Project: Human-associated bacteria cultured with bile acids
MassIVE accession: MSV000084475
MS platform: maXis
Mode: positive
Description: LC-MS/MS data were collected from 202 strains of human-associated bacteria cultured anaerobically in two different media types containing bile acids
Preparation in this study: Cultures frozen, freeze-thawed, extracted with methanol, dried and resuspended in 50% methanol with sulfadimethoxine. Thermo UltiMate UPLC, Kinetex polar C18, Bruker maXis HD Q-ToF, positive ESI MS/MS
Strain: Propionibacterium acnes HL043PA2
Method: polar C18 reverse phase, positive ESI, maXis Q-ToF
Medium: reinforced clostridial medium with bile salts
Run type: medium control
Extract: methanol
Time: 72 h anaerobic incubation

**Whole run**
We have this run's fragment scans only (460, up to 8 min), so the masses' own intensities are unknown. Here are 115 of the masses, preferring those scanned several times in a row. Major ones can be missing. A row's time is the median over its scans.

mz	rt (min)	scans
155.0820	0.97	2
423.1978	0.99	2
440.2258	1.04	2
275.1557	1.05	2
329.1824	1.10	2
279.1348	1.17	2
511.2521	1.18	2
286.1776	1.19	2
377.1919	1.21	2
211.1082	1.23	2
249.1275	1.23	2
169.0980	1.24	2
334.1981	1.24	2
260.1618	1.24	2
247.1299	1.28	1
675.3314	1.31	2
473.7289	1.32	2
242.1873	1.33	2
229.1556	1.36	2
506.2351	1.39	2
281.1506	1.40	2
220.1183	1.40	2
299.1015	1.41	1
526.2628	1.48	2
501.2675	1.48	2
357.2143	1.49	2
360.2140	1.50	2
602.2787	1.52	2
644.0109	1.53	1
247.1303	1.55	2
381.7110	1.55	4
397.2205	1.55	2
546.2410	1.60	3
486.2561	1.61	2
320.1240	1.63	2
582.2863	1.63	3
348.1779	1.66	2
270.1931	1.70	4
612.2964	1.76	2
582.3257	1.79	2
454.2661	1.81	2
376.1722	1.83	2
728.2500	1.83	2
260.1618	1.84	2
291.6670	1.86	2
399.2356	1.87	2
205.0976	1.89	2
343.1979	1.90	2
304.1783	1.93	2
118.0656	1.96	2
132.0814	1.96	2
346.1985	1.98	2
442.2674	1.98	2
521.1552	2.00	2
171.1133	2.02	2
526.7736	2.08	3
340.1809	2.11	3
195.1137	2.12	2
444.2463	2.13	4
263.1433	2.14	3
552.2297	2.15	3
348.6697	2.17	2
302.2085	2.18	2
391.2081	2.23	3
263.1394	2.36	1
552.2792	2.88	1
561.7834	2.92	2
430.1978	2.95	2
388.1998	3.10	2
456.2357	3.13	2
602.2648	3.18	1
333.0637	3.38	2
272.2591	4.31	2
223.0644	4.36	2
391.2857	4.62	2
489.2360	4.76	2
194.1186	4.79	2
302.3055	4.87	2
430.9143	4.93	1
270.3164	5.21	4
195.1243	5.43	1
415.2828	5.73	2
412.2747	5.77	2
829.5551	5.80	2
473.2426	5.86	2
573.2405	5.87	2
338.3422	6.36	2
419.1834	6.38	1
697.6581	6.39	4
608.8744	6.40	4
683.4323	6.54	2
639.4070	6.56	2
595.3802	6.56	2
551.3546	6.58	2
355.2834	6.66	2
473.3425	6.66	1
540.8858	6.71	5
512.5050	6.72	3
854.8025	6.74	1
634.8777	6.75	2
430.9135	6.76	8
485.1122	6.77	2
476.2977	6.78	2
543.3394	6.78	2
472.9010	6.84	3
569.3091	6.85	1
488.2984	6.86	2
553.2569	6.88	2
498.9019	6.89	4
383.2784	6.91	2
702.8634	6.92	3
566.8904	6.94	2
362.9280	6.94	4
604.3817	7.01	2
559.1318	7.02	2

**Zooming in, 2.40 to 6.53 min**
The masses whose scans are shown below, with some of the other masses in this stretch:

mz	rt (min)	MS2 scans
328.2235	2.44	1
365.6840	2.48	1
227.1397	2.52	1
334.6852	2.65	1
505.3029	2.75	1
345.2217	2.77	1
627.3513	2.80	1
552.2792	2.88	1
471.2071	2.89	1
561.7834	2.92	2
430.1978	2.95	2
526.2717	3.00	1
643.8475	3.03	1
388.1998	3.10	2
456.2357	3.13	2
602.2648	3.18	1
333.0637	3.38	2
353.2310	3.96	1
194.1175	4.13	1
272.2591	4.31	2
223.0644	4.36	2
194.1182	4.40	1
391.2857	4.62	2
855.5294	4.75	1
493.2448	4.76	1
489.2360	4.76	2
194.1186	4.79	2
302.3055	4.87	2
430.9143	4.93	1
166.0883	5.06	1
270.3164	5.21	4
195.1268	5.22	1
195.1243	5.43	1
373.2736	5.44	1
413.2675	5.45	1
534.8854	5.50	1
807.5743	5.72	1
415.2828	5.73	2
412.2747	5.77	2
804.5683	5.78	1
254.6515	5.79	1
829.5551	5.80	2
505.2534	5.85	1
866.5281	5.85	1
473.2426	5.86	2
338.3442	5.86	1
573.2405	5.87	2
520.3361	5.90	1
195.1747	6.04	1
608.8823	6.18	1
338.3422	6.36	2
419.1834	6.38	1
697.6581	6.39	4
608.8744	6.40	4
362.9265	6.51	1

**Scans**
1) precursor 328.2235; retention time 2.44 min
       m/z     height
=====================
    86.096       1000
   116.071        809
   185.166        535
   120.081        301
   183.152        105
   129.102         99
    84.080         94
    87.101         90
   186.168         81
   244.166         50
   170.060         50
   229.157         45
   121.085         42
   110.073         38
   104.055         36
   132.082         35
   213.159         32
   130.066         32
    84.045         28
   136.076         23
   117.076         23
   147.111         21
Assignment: Ion C16H30N3O4+, likely [M+H]+ of C16H29N3O4; structure open.
Ranked candidates for C16H29N3O4 [M+H]+:
- 0.04 Val-Leu-Pro, CC(C)CC(NC(=O)C(N)C(C)C)C(=O)N1CCCC1C(=O)O
- 0.04 Leu-Val-Pro, CC(C)CC(N)C(=O)NC(C(=O)N1CCCC1C(=O)O)C(C)C
- 0.03 Val-Ile-Pro, CCC(C)C(NC(=O)C(N)C(C)C)C(=O)N1CCCC1C(=O)O
- 0.03 Ile-Val-Pro, CCC(C)C(N)C(=O)NC(C(=O)N1CCCC1C(=O)O)C(C)C
- 0.86 none of these
Assigned peaks:
- m/z 244.166 C11H22N3O3+ (loss of C5H8O)
- m/z 185.166 C10H21N2O+
- m/z 170.060 C11H8NO+
- m/z 129.102 C6H13N2O+
- m/z 120.081 C8H10N+
- m/z 116.071 C5H10NO2+
- m/z 86.096 C5H12N+

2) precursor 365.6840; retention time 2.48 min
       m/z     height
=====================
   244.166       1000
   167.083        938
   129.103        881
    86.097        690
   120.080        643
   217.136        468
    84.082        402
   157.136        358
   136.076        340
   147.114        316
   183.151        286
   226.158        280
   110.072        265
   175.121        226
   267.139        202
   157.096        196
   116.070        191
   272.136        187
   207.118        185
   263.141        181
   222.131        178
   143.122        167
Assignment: Fragments with one fitting formula: 129.103 C6H13N2O+, 120.080 C8H10N+, 116.070 C5H10NO2+, 86.097 C5H12N+, 84.082 C5H10N+. No confident formula. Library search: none.

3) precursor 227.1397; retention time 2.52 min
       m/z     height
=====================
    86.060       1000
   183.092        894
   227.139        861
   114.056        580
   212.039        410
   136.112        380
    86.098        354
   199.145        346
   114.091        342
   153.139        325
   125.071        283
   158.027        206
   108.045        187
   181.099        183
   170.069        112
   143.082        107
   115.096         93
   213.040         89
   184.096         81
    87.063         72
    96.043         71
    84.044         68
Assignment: Likely cyclo(L-Leu-L-4-Hyp), CC(C)CC1NC(=O)C2CC(O)CN2C1=O or a close isomer (C11H18N2O3, [M+H]+). Class: Carboxylic acids and derivatives.
Ranked candidates for C11H18N2O3 [M+H]+:
- 0.25 cyclo(L-Leu-L-4-Hyp), CC(C)CC1NC(=O)C2CC(O)CN2C1=O
- 0.13 CC(C)CC1NC(=O)C2C(O)CCN2C1=O
- 0.05 CCC(C)C1NC(=O)C2CC(O)CN2C1=O
- 0.57 none of these
Assigned peaks:
- m/z 227.139 precursor
- m/z 199.145 C10H19N2O2+ (loss of CO)
- m/z 181.099 C9H13N2O2+ (loss of C2H6O)
- m/z 170.069 C7H10N2O3+•
- m/z 153.139 C9H17N2+ (loss of C2H2O3)
- m/z 143.082 C6H11N2O2+ (loss of C5H8O)
- m/z 136.112 C9H14N+ (loss of C2H5NO3)
- m/z 125.071 C6H9N2O+
- m/z 114.091 C6H12NO+
- m/z 114.056 C5H8NO2+
- m/z 108.045 C6H6NO+
- m/z 86.098 C5H12N+
- m/z 86.060 C4H8NO+
- m/z 84.044 C4H6NO+

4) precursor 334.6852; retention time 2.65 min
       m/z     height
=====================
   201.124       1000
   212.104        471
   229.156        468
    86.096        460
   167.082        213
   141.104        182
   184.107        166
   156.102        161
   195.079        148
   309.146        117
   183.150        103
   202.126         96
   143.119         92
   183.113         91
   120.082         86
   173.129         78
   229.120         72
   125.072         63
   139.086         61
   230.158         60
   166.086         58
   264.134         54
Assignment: Fragments with one fitting formula: 125.072 C6H9N2O+, 86.096 C5H12N+. No confident formula. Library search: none.

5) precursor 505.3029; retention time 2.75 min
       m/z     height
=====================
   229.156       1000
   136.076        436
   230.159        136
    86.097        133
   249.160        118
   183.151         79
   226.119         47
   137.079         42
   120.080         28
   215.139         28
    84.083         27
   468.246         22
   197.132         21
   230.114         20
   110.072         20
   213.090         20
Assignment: Tentatively CCC(C)C(NC(=O)C1CCCN1C(=O)C(NC(=O)C(N)Cc1ccc(O)cc1)C(C)CC)C(=O)O or a related isomer (C26H40N4O6, [M+H]+).
Ranked candidates for C26H40N4O6 [M+H]+:
- 0.38 CCC(C)C(NC(=O)C1CCCN1C(=O)C(NC(=O)C(N)Cc1ccc(O)cc1)C(C)CC)C(=O)O
- 0.03 CCC(C)C(NC(=O)C1CCCN1C(=O)C(CC(C)C)NC(=O)C(N)Cc1ccc(O)cc1)C(=O)O (in silico)
- 0.03 CCC(C)C(NC(=O)C(N)Cc1ccc(O)cc1)C(=O)N1CCCC1C(=O)NC(CC(C)C)C(=O)O (in silico)
- 0.56 none of these
Assigned peaks:
- m/z 249.160 C14H21N2O2+
- m/z 229.156 C11H21N2O3+
- m/z 226.119 C10H16N3O3+
- m/z 183.151 C10H19N2O+
- m/z 136.076 C8H10NO+
- m/z 86.097 C5H12N+

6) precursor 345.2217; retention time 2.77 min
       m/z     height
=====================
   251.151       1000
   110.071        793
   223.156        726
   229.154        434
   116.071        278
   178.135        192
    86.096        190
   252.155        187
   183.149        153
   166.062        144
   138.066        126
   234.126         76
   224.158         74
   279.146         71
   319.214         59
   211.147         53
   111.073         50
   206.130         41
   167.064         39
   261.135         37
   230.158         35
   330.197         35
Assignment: Reads as magnesium adduct ion (MgC13H34N2O5Na+).

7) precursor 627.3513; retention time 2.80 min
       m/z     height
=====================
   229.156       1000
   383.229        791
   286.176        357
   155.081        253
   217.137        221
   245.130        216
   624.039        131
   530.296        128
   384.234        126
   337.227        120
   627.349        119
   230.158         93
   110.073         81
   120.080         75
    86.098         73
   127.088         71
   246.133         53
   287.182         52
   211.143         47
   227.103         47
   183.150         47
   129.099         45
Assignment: Tentatively Isoleucine, L-prolyl-phenylalanyl-prolylglycyl-prolyl-, CCC(C)C(NC(=O)C1CCCN1C(=O)CNC(=O)C1CCCN1C(=O)C(Cc1ccccc1)NC(=O)C1CCCN1)C(=O)O or a related isomer (C32H46N6O7, [M+H]+). Class: Polypeptides.
Assigned peaks:
- m/z 627.349 precursor
- m/z 530.296 C27H40N5O6+ (loss of C5H7NO)
- m/z 383.229 C18H31N4O5+
- m/z 286.176 C13H24N3O4+
- m/z 245.130 C14H17N2O2+
- m/z 229.156 C11H21N2O3+
- m/z 227.103 C10H15N2O4+
- m/z 183.150 C10H19N2O+
- m/z 155.081 C5H9N5O+•
- m/z 120.080 C8H10N+

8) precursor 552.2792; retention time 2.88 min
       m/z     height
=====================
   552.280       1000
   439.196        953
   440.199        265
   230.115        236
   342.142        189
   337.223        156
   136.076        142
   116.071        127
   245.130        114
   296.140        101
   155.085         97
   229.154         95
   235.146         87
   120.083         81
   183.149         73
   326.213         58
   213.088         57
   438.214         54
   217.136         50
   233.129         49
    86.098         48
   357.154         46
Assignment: Tentatively CCC(C)C(NC(=O)C1CCCN1C(=O)C(Cc1ccccc1)NC(=O)C1CCCN1C(=O)CN)C(=O)O or a related isomer (C27H39N5O6, [M+Na]+).
Ranked candidates for C27H39N5O6 [M+Na]+:
- 0.11 CCC(C)C(NC(=O)C1CCCN1C(=O)C(Cc1ccccc1)NC(=O)C1CCCN1C(=O)CN)C(=O)O
- 0.05 CC(C)CC(NC(=O)C1CCCN1C(=O)C(Cc1ccccc1)NC(=O)C1CCCN1C(=O)CN)C(=O)O
- 0.84 none of these
Assigned peaks:
- m/z 552.280 precursor
- m/z 439.196 C21H28N4NaO5+
- m/z 357.154 C16H22N4NaO4+
- m/z 326.213 C21H28NO2+
- m/z 233.129 C13H17N2O2+
- m/z 183.149 C10H19N2O+
- m/z 136.076 C8H10NO+
- m/z 116.071 C5H10NO2+

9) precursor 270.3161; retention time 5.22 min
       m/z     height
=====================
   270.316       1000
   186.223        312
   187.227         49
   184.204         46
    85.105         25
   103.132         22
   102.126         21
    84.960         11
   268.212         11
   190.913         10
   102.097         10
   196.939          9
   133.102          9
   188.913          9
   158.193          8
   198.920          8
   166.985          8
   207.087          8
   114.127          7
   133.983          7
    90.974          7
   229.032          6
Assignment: The ion is C18H40N+. Class: Organonitrogen compounds. A better scan would help confirm this.
Assigned peaks:
- m/z 270.316 precursor
- m/z 186.223 C12H28N+ (loss of C6H12)

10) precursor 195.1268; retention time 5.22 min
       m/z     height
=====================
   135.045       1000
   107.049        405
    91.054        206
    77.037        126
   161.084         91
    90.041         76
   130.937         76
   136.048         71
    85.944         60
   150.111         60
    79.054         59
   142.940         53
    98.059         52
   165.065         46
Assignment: No confident formula. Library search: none.

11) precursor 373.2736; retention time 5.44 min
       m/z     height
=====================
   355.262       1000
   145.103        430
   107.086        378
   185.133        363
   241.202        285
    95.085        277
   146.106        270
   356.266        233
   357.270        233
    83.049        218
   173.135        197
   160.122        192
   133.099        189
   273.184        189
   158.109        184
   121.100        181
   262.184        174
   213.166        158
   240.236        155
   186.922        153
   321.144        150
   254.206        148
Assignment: The ion is C24H37O3+. Some main peaks are unassigned, so the spectrum may be mixed.

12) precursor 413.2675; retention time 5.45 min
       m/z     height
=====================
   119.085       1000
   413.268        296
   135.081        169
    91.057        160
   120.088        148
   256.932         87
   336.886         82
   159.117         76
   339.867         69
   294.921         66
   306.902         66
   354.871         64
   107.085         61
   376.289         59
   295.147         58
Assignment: Tentative composition C24H38NaO4+. Another ion of the same compound would help confirm this.

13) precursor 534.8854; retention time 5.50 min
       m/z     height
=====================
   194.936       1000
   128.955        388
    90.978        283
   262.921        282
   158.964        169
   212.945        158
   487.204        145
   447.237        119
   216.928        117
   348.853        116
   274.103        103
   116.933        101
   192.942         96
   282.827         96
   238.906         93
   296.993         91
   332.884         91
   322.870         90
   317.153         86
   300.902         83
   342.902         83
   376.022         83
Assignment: Reads as inorganic or metal-containing ion.

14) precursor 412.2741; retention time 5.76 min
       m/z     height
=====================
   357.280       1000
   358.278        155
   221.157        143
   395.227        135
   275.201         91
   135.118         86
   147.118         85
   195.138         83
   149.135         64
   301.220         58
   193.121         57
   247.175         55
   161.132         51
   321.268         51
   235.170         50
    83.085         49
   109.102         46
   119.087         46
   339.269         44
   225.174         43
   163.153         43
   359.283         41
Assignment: Fragments with one fitting formula: 161.132 C12H17+, 147.118 C11H15+, 135.118 C10H15+. No confident formula. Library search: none.

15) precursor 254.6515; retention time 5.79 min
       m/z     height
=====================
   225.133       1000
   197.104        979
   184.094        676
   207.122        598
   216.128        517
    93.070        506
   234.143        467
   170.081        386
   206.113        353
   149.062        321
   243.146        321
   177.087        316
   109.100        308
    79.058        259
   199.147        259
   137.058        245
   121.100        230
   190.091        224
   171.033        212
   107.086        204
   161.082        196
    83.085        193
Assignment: No confident formula. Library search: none.

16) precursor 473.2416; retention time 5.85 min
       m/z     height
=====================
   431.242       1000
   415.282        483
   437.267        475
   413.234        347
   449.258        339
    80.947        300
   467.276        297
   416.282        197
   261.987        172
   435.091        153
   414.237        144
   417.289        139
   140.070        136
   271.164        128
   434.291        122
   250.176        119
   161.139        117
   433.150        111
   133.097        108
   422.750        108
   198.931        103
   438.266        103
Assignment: Neutral losses: HCl to 437.267. Fragments with one fitting formula: 161.139 C6H17N4O+, 133.097 C5H13N2O2+. No confident formula. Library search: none.

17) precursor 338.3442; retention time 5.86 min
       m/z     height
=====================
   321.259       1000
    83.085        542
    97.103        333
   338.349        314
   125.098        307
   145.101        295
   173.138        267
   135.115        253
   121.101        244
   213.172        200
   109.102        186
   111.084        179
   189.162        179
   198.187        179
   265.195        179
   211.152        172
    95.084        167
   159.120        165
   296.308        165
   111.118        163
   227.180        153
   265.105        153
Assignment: Fragments with one fitting formula: 121.101 C9H13+, 111.118 C8H15+, 109.102 C8H13+, 83.085 C6H11+. No confident formula. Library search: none.

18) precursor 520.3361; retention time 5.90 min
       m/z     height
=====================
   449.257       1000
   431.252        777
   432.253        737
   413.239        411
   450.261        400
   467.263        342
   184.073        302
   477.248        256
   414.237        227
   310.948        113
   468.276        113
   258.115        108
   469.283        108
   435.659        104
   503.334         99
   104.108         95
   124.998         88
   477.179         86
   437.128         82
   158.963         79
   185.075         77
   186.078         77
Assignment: Fragments with one fitting formula: 104.108 C5H14NO+. No confident formula. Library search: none.

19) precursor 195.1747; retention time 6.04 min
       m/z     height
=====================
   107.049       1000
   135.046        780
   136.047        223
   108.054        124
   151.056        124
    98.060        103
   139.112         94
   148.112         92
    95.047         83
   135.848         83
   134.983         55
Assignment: Ion C13H23O+, likely [M+H]+ of C13H22O; structure open. Some main peaks are unassigned, so the spectrum may be mixed.

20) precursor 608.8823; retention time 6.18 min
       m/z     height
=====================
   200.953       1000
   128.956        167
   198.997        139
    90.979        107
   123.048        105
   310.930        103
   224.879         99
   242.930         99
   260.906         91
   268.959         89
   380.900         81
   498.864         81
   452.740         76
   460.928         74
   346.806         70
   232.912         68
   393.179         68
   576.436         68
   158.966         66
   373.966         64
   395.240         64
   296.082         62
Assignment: Reads as inorganic or metal-containing ion.

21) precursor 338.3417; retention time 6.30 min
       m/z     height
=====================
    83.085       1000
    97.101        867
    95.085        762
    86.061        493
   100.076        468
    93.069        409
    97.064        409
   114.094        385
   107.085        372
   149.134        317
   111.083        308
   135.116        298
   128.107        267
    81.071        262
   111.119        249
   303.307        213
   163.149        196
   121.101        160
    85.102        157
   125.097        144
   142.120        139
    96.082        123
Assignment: Ion C22H44NO+, likely [M+H]+ of C22H43NO; structure open.
Assigned peaks:
- m/z 303.307 C22H39+ (loss of H2O + NH3)
- m/z 163.149 C12H19+
- m/z 128.107 C7H14NO+
- m/z 125.097 C8H13O+
- m/z 121.101 C9H13+
- m/z 107.085 C8H11+
- m/z 100.076 C5H10NO+
- m/z 97.101 C7H13+
- m/z 97.064 C6H9O+
- m/z 95.085 C7H11+
- m/z 93.069 C7H9+
- m/z 86.061 C4H8NO+
- m/z 85.102 C6H13+
- m/z 83.085 C6H11+
- m/z 81.071 C6H9+

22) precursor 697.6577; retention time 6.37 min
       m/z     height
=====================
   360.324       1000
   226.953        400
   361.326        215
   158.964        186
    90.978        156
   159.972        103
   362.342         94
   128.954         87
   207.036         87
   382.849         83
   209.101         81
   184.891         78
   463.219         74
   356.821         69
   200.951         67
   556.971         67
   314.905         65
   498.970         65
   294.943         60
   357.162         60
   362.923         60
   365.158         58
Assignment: Elutes with scan 21, and together they fit one molecule, C22H43NO, as [M+H]+ there and [2M+Na]+ here. Going by this scan only: Reads as inorganic or metal-containing ion.

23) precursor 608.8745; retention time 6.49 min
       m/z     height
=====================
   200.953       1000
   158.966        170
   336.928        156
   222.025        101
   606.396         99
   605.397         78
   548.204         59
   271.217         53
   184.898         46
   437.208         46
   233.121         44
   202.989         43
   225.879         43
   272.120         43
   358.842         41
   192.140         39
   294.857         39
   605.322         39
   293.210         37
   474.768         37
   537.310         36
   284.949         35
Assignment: Reads as inorganic or metal-containing ion. A better scan would help confirm this.

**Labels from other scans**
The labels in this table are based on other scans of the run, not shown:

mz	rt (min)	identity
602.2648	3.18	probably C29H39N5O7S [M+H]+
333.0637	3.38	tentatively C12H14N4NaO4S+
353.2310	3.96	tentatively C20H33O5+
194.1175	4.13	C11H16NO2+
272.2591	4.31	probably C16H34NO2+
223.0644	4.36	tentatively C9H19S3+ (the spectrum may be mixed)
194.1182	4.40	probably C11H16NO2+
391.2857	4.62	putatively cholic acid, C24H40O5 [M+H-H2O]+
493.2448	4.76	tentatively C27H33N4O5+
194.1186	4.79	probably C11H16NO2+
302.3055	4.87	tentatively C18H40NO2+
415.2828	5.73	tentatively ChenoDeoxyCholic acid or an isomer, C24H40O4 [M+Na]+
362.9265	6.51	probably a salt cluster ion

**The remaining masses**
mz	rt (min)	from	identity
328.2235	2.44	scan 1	probably C16H29N3O4 [M+H]+
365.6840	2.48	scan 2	unassigned
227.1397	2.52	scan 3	likely cyclo(L-Leu-L-4-Hyp) or an isomer, C11H18N2O3 [M+H]+
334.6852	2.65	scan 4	unassigned
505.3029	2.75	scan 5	tentatively CCC(C)C(NC(=O)C1CCCN1C(=O)C(NC(=O)C(N)Cc1ccc(O)cc1)C(C)CC)C(=O)O or an isomer, C26H40N4O6 [M+H]+
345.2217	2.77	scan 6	probably a magnesium adduct ion
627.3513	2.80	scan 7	tentatively Isoleucine, L-prolyl-phenylalanyl-prolylglycyl-prolyl- or an isomer, C32H46N6O7 [M+H]+
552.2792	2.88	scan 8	tentatively CCC(C)C(NC(=O)C1CCCN1C(=O)C(Cc1ccccc1)NC(=O)C1CCCN1C(=O)CN)C(=O)O or an isomer, C27H39N5O6 [M+Na]+
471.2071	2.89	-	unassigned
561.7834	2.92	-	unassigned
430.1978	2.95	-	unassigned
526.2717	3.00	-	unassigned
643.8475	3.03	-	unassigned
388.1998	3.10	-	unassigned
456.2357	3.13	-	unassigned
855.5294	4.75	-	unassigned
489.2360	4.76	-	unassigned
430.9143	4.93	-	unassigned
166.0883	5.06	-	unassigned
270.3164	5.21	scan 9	probably C18H40N+
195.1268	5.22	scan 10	unassigned
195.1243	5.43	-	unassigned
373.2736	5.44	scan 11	probably C24H37O3+ (the spectrum may be mixed)
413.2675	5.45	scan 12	tentatively C24H38NaO4+
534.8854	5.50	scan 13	probably an inorganic or metal-containing ion
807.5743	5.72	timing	probably [2M+Na]+ of the molecule that gives 415.2828 (tentatively ChenoDeoxyCholic acid or an isomer)
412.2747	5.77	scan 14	unassigned
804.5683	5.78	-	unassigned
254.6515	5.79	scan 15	unassigned
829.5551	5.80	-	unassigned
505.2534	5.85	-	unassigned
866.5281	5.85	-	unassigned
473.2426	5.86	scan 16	unassigned
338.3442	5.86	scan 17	unassigned
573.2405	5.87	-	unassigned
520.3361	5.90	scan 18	unassigned
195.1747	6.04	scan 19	probably C13H22O [M+H]+ (the spectrum may be mixed)
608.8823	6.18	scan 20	probably an inorganic or metal-containing ion
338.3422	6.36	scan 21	probably C22H43NO [M+H]+
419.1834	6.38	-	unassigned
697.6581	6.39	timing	probably [2M+Na]+ of the molecule that gives 338.3422 (C22H43NO)
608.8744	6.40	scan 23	probably an inorganic or metal-containing ion

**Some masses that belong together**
- At 5.73 min, 2 masses probably come from one molecule, tentatively ChenoDeoxyCholic acid or an isomer (C24H40O4): 415.2828 [M+Na]+ and 807.5743 [2M+Na]+.
- At 6.36 min, 2 masses probably come from one molecule, C22H43NO: 338.3422 [M+H]+ and 697.6581 [2M+Na]+.